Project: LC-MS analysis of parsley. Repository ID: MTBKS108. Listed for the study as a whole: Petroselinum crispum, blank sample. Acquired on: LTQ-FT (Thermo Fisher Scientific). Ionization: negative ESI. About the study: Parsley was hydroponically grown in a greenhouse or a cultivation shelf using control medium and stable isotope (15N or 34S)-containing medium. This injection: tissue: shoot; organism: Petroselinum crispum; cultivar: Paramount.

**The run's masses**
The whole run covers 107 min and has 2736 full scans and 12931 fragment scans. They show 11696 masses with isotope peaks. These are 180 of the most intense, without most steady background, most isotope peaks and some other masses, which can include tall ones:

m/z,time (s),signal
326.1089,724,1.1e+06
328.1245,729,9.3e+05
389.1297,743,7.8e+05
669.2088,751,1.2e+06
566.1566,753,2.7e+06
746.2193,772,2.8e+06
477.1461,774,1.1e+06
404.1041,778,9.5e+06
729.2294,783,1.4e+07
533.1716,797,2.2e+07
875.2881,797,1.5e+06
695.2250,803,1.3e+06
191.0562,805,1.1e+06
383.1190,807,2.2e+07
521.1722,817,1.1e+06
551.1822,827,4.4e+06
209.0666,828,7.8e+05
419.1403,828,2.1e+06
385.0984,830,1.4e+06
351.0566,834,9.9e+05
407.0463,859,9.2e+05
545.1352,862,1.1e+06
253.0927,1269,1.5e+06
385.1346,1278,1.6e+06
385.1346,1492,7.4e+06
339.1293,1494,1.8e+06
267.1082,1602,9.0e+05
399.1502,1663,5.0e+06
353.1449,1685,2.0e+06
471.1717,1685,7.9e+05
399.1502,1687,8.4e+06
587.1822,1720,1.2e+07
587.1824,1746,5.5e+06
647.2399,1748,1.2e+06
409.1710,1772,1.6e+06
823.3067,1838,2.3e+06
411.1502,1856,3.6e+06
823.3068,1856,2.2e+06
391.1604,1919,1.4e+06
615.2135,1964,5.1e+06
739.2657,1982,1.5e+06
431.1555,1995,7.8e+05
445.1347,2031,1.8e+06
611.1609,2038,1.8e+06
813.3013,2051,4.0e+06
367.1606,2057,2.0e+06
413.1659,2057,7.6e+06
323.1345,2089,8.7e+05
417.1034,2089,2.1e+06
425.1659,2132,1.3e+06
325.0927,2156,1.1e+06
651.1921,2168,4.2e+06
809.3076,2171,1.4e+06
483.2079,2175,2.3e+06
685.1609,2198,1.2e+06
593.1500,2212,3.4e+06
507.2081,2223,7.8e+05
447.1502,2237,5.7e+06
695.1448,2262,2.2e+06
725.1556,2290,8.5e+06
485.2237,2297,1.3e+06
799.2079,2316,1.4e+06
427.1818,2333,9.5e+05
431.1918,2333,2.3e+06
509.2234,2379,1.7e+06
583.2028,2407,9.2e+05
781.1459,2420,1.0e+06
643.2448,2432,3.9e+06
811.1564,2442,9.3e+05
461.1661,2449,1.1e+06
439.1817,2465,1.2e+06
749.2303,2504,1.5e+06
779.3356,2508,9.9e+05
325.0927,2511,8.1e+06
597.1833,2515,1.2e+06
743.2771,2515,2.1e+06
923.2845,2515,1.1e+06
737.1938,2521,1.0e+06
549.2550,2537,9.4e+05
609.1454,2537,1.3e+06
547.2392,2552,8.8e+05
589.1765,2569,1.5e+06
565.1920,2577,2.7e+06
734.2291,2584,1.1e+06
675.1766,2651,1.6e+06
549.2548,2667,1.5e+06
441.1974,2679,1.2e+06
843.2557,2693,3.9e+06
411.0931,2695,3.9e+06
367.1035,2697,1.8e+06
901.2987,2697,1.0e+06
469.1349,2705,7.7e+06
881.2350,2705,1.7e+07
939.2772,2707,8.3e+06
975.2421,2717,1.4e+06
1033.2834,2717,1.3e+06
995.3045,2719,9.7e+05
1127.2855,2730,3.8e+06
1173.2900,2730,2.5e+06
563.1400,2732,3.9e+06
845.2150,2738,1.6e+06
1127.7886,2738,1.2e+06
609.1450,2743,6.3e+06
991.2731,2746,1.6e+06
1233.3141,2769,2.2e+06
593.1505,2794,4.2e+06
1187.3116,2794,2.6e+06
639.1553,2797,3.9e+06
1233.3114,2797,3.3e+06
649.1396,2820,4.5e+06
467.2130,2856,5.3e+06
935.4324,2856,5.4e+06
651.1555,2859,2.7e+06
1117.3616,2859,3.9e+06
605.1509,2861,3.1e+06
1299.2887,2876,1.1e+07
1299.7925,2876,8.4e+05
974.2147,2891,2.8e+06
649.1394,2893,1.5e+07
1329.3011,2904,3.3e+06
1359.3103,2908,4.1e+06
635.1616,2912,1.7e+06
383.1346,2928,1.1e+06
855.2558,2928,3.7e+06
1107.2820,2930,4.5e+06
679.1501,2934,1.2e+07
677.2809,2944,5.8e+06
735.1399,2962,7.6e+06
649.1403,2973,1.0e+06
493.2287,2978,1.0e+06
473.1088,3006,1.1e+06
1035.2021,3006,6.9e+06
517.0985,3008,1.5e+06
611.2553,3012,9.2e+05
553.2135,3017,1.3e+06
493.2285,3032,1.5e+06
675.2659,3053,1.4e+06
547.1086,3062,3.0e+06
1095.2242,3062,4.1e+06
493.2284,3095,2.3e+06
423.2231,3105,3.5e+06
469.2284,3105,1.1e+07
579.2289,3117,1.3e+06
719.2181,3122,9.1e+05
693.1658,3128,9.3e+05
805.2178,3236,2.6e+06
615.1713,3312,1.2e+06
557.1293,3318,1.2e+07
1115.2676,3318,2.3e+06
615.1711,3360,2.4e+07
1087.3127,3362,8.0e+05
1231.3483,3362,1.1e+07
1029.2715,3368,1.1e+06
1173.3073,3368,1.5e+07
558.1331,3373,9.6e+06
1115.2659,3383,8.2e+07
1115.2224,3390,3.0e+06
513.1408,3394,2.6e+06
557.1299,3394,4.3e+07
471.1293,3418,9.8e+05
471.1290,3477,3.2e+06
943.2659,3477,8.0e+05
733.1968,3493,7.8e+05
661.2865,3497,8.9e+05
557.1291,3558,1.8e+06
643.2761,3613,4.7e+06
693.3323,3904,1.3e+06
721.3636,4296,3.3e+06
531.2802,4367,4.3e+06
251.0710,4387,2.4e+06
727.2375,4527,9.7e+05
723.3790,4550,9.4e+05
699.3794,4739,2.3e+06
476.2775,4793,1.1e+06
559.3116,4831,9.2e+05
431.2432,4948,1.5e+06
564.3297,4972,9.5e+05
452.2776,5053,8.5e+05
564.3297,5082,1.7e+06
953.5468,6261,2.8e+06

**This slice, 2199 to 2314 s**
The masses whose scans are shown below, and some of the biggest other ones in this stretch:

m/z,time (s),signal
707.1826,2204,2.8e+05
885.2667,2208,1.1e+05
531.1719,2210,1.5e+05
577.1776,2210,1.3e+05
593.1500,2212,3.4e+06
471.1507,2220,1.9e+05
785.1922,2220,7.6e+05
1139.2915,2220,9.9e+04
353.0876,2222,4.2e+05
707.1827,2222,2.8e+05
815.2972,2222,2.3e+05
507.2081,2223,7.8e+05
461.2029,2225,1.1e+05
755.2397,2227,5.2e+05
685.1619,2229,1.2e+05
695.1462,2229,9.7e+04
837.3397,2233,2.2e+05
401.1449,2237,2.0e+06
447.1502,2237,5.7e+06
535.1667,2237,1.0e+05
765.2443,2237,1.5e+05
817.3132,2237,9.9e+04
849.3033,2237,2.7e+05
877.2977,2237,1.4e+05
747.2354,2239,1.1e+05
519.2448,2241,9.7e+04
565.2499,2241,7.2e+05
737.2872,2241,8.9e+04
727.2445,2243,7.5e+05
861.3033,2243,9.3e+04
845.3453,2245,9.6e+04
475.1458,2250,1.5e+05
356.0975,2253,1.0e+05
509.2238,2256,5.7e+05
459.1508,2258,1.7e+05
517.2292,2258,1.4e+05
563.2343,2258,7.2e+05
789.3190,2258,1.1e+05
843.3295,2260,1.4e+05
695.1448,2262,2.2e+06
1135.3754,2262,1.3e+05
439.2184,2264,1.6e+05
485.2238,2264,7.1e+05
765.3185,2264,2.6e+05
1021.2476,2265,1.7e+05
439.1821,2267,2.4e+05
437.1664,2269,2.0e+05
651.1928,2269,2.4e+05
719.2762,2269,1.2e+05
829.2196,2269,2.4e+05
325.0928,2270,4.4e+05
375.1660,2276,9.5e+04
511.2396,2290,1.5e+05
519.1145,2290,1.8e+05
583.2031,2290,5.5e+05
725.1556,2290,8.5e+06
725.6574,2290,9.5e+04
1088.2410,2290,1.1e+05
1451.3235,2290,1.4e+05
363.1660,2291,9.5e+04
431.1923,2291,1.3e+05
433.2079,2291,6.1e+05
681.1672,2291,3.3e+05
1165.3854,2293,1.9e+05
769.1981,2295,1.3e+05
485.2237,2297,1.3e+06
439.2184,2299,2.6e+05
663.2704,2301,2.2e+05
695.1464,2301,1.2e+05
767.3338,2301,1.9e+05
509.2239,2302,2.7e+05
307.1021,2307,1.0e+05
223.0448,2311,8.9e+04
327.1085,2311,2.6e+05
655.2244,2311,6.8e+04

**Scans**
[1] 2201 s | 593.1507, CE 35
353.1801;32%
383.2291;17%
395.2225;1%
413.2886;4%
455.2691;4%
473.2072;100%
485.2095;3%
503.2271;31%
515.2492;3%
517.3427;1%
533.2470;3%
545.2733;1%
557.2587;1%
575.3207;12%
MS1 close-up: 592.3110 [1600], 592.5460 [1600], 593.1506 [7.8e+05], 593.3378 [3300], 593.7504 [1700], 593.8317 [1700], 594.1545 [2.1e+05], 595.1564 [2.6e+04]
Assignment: Tentative composition C27H29O15-. A better scan would help confirm this. Much of the strong signal is not assigned to this ion.

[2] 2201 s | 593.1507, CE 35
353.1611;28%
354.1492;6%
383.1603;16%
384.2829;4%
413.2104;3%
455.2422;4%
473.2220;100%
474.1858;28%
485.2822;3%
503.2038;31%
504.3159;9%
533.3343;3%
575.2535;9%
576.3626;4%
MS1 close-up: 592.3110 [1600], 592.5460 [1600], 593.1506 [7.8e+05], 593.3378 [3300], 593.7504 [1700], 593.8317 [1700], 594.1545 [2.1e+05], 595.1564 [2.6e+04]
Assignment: Tentative composition C27H29O15-. A better scan would help confirm this. Much of the strong signal is not assigned to this ion.

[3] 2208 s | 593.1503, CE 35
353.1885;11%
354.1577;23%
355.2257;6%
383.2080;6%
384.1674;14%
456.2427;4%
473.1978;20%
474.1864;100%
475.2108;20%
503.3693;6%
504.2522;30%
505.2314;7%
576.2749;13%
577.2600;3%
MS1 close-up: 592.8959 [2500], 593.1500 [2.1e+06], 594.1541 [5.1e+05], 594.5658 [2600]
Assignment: Tentative composition C27H29O15-. A better scan would help confirm this. Much of the strong signal is not assigned to this ion.

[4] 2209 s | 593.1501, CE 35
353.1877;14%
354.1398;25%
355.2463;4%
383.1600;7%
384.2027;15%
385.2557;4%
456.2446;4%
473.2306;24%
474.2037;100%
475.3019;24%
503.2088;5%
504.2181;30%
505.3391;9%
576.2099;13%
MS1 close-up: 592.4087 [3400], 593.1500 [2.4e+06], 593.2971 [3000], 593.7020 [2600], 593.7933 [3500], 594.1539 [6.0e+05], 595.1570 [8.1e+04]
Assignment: Tentative composition C27H29O15-. A better scan would help confirm this. Much of the strong signal is not assigned to this ion.

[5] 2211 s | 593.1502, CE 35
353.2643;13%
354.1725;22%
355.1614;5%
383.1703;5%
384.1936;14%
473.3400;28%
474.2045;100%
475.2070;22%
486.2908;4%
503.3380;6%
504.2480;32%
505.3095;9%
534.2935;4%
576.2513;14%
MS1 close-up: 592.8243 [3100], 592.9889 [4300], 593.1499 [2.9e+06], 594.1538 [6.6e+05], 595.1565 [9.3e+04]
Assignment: Tentative composition C27H29O15-. A better scan would help confirm this. Much of the strong signal is not assigned to this ion.

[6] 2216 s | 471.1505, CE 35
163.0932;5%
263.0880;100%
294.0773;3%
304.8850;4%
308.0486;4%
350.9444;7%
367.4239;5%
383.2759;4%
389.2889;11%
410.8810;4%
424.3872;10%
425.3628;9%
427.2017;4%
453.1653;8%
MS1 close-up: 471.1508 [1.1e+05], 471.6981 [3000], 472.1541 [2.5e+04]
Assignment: Tentative composition C21H27O12-. Much of the strong signal is not assigned to this ion.

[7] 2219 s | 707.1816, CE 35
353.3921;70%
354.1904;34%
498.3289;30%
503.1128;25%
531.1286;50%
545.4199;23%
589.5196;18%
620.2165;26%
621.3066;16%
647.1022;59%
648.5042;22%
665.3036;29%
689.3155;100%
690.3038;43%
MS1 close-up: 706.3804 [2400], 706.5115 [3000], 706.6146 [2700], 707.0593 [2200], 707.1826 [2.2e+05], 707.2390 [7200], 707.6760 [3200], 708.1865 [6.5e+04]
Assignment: Tentative composition C32H35O18-. Much of the strong signal is not assigned to this ion.

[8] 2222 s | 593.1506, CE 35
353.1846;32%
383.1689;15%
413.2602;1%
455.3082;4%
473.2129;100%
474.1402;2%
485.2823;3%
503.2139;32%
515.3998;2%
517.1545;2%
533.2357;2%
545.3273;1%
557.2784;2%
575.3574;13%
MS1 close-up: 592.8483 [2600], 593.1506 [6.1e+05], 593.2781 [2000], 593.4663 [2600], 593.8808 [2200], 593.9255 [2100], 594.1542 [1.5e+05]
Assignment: Tentative composition C27H29O15-. A better scan would help confirm this. Much of the strong signal is not assigned to this ion.

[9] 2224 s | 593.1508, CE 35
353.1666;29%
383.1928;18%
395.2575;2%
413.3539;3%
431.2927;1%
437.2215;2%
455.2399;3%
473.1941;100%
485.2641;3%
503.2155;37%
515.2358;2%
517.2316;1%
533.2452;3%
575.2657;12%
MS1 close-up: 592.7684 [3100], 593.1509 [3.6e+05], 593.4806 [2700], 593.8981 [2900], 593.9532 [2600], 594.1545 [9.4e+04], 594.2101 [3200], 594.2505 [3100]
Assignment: Tentative composition C27H29O15-. A better scan would help confirm this. Much of the strong signal is not assigned to this ion.

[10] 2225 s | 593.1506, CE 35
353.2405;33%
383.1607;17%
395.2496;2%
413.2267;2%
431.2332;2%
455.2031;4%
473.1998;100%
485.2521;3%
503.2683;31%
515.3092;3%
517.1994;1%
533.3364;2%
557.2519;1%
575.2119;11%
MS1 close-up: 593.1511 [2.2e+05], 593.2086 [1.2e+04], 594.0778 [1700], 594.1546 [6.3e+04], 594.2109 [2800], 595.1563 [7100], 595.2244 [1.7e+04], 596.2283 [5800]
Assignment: Tentative composition C27H29O15-. A better scan would help confirm this. Much of the strong signal is not assigned to this ion.

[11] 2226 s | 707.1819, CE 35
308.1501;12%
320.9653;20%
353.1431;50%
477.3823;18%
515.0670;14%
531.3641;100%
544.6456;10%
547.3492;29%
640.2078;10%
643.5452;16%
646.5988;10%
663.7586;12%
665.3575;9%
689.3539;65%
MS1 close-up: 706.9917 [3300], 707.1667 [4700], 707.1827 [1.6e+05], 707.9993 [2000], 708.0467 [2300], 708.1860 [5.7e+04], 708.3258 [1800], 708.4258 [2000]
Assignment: Tentative composition C32H35O18-. Much of the strong signal is not assigned to this ion.

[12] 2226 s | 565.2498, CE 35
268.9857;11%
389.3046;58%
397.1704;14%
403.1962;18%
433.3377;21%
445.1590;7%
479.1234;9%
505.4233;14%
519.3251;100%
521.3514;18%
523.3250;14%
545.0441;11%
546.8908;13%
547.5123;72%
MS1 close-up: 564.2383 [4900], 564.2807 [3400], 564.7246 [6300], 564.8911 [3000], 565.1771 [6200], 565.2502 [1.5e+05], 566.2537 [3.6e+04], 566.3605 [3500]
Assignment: Tentative composition C25H41O14-. Much of the strong signal is not assigned to this ion.

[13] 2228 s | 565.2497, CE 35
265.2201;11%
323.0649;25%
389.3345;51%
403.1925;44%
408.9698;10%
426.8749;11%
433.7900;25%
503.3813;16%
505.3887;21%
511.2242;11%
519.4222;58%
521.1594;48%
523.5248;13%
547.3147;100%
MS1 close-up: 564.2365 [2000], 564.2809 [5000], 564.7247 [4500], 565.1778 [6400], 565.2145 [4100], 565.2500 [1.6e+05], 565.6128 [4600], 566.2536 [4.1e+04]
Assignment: Tentative composition C25H41O14-. Much of the strong signal is not assigned to this ion.

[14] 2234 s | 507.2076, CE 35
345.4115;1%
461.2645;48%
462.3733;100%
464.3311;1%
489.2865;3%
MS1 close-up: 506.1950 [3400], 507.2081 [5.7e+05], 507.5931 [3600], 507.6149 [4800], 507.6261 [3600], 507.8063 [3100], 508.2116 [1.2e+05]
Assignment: Tentative composition C22H35O13-. A better scan would help confirm this. Much of the strong signal is not assigned to this ion.

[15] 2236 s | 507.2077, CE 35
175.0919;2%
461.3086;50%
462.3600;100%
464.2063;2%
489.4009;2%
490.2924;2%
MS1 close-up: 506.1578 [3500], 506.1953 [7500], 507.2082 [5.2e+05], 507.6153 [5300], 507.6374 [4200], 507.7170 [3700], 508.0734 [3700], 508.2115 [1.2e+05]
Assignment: Tentative composition C22H35O13-. A better scan would help confirm this. Much of the strong signal is not assigned to this ion.

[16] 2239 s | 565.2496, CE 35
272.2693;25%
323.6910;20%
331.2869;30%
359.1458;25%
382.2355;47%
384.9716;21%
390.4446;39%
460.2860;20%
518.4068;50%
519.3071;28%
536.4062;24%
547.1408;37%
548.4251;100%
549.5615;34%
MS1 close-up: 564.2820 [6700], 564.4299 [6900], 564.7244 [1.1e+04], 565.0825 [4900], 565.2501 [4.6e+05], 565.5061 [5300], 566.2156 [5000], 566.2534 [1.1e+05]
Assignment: Tentative composition C25H41O14-. Much of the strong signal is not assigned to this ion.

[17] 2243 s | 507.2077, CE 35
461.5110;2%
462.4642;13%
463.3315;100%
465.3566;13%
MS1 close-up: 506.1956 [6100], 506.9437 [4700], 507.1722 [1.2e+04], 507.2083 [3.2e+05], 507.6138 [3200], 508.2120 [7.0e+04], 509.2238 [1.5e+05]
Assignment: Tentative composition C22H35O13-. A better scan would help confirm this. Much of the strong signal is not assigned to this ion.

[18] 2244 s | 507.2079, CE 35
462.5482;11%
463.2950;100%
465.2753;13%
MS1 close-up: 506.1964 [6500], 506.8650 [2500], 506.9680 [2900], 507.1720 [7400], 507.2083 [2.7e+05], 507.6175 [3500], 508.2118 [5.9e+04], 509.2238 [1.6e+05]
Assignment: Tentative composition C22H35O13-. A better scan would help confirm this. Much of the strong signal is not assigned to this ion.

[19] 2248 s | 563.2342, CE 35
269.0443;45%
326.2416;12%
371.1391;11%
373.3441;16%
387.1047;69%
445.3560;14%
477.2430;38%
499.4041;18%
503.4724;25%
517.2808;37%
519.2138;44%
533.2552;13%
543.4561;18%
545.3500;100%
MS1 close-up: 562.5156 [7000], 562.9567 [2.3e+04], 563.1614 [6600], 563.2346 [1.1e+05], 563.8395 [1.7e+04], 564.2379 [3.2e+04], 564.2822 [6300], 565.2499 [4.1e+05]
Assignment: Tentative composition C25H39O14-. A better scan would help confirm this. Much of the strong signal is not assigned to this ion.

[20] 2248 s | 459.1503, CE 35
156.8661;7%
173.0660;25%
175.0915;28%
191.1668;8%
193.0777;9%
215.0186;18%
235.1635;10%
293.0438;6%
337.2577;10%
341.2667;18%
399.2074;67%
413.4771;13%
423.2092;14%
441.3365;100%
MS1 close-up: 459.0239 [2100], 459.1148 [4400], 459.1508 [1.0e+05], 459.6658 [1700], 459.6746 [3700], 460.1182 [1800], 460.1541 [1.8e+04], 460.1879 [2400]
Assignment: Tentative composition C20H27O12-. A better scan would help confirm this. Much of the strong signal is not assigned to this ion.

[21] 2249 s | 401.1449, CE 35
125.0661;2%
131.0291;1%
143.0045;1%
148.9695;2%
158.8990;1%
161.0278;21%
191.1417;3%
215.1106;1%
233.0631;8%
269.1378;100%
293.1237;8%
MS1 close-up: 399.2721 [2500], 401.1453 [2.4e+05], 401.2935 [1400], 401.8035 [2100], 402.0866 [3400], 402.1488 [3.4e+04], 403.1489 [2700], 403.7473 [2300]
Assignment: Level 4: C20H23FN4O2S | [M-H]-.
Peak formulas, by exact mass: 293.1237: C14H18FN4S- loss of C6H4O2

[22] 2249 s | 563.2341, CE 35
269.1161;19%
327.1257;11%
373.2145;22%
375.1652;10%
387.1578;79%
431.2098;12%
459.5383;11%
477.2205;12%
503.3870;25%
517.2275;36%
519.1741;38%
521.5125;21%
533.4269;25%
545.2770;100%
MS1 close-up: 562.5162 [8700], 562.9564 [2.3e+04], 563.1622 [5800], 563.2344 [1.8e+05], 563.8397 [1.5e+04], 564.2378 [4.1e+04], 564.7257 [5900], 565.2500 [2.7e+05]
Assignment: Tentative composition C25H39O14-. Much of the strong signal is not assigned to this ion.

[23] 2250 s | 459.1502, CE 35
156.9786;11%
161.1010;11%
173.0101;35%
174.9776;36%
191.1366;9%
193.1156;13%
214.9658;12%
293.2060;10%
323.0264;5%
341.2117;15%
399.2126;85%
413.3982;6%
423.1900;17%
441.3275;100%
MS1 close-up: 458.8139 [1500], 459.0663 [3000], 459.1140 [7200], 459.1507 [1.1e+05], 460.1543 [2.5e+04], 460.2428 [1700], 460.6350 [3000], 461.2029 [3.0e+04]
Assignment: Tentative composition C20H27O12-. Much of the strong signal is not assigned to this ion.

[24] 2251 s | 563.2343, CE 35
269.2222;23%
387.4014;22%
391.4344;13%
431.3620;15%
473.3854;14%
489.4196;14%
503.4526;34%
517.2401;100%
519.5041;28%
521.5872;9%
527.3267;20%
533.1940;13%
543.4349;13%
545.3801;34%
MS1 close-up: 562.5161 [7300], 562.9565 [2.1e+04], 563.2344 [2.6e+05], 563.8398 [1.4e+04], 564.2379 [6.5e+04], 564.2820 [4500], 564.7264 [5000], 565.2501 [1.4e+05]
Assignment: Tentative composition C25H39O14-. A better scan would help confirm this. Much of the strong signal is not assigned to this ion.

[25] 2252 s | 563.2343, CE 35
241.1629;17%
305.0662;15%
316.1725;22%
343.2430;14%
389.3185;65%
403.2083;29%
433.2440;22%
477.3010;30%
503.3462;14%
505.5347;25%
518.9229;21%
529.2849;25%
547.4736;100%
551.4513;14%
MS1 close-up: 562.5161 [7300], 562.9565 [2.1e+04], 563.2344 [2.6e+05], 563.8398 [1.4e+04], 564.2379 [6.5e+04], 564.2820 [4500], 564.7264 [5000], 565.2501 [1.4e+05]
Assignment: Tentative composition C25H39O14-. A better scan would help confirm this. Much of the strong signal is not assigned to this ion.

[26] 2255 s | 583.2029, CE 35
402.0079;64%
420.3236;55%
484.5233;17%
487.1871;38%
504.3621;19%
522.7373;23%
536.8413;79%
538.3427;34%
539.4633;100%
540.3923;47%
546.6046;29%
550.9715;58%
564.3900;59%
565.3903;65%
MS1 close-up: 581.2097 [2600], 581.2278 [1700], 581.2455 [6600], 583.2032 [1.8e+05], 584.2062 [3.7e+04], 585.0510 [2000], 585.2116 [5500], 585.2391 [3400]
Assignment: Tentative composition C27H35O14-. A better scan would help confirm this. Much of the strong signal is not assigned to this ion.

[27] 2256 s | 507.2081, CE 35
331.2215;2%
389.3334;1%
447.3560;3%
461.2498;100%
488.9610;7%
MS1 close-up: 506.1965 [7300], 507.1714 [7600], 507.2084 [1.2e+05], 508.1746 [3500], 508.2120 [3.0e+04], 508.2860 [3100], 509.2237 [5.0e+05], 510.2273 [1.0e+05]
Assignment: Tentative composition C22H35O13-. A better scan would help confirm this. Much of the strong signal is not assigned to this ion.

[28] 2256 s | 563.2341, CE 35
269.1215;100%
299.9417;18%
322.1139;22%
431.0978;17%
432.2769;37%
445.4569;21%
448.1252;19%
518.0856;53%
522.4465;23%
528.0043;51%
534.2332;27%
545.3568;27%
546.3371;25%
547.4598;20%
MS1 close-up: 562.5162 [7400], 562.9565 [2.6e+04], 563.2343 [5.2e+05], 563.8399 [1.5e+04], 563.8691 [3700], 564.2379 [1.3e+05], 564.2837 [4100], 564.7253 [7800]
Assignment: Tentative composition C25H39O14-. A better scan would help confirm this. Much of the strong signal is not assigned to this ion.

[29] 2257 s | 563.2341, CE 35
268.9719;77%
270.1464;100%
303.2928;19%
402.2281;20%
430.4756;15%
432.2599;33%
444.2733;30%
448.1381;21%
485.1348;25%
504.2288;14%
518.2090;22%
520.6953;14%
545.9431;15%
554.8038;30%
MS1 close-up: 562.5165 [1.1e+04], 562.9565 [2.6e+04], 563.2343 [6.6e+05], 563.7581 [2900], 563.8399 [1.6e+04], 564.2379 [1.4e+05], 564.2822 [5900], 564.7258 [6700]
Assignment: Tentative composition C25H39O14-. A better scan would help confirm this. Much of the strong signal is not assigned to this ion.

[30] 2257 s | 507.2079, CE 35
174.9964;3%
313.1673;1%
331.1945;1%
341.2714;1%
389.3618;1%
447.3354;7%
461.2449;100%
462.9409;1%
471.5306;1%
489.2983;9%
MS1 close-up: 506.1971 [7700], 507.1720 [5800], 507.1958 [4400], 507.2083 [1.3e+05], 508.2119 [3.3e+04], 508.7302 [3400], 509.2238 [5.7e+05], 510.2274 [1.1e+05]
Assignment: Tentative composition C22H35O13-. A better scan would help confirm this. Much of the strong signal is not assigned to this ion.

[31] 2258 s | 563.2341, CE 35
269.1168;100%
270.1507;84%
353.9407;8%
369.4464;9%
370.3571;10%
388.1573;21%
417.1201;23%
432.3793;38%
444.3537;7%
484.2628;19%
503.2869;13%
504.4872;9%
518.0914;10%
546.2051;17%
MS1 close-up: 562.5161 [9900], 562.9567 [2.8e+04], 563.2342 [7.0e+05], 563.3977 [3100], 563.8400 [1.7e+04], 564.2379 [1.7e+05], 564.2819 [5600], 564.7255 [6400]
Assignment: Tentative composition C25H39O14-. A better scan would help confirm this. Much of the strong signal is not assigned to this ion.

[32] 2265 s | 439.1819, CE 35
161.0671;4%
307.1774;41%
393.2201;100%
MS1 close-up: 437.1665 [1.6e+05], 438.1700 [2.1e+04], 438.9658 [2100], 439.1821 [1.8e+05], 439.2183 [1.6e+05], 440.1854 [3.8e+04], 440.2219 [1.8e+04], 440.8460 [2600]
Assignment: Tentative composition C18H31O12-. Much of the strong signal is not assigned to this ion.

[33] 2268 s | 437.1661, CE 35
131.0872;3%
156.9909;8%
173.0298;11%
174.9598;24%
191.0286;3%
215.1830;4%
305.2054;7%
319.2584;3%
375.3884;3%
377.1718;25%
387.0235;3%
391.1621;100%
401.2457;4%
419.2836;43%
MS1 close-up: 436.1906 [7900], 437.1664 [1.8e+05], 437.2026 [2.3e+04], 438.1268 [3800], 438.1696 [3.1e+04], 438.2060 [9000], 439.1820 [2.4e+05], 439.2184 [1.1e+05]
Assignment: Tentative composition C18H29O12-. Estimated probability 0.72.
Peak formulas, by exact mass: 391.1621: C17H27O10- loss of CH2O2

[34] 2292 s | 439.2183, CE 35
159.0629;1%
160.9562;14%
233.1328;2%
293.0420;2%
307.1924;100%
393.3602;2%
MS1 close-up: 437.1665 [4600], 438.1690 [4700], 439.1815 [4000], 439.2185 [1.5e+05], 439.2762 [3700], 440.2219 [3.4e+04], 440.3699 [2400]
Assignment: Candidate ion formulas, none certain: C19H35O11- 0.75. Top candidate: [M-H]- of C19H36O11.

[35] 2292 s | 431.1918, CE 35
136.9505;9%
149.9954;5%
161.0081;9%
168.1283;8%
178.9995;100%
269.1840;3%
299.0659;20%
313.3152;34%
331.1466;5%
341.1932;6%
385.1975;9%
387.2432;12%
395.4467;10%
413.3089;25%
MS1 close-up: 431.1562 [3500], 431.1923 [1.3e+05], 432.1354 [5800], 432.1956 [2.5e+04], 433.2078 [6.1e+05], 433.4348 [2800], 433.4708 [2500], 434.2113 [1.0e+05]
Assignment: Tentative composition C20H31O10-. Estimated probability 0.54.

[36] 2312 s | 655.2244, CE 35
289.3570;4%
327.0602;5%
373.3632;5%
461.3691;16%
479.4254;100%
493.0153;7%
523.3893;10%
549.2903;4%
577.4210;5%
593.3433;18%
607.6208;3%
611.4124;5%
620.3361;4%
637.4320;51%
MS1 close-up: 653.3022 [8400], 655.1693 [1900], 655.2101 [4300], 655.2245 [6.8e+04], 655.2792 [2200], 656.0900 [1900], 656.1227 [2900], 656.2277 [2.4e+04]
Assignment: Tentative composition C30H39O16-. Much of the strong signal is not assigned to this ion.

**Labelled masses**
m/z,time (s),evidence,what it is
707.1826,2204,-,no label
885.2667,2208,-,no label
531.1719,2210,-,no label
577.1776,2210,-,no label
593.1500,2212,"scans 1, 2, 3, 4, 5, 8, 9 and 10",tentatively C27H29O15- (the spectrum may be mixed)
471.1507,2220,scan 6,tentatively C21H27O12- (the spectrum may be mixed)
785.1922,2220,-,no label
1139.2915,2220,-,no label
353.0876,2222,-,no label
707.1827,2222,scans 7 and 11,tentatively C32H35O18- (the spectrum may be mixed)
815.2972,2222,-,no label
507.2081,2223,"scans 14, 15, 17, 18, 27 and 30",tentatively C22H35O13- (the spectrum may be mixed)
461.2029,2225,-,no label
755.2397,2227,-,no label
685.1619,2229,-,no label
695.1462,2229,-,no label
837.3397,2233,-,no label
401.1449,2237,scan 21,probably C20H23FN4O2S [M-H]-
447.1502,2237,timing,probably [M+HCOO]- of the molecule that gives 401.1449 (C20H23FN4O2S)
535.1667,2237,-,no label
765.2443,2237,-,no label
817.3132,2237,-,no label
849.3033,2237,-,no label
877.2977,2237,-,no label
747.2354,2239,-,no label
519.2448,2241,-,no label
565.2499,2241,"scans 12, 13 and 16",tentatively C25H41O14- (the spectrum may be mixed)
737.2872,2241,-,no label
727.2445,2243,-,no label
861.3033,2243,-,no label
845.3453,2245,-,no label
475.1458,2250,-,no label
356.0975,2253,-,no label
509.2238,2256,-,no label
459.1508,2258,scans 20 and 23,tentatively C20H27O12- (the spectrum may be mixed)
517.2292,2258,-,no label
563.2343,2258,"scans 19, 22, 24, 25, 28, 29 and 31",tentatively C25H39O14- (the spectrum may be mixed)
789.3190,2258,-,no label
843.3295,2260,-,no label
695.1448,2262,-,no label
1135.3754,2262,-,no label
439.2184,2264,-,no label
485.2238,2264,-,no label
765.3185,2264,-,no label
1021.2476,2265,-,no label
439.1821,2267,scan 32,tentatively C18H31O12- (the spectrum may be mixed)
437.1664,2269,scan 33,tentatively C18H29O12-
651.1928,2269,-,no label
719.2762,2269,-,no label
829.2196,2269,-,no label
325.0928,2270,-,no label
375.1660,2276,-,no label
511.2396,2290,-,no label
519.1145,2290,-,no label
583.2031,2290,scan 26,tentatively C27H35O14- (the spectrum may be mixed)
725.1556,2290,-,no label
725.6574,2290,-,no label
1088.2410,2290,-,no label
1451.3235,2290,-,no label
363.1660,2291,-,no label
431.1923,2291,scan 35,tentatively C20H31O10-
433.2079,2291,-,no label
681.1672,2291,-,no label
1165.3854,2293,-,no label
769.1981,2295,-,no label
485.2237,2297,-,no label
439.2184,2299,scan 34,no label
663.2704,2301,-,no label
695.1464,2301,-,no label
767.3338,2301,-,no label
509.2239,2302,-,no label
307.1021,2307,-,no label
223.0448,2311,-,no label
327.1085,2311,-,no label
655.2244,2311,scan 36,tentatively C30H39O16- (the spectrum may be mixed)

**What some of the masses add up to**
- At 2237 s, 2 masses probably come from one molecule, C20H23FN4O2S: 401.1449 [M-H]- and 447.1502 [M+HCOO]-.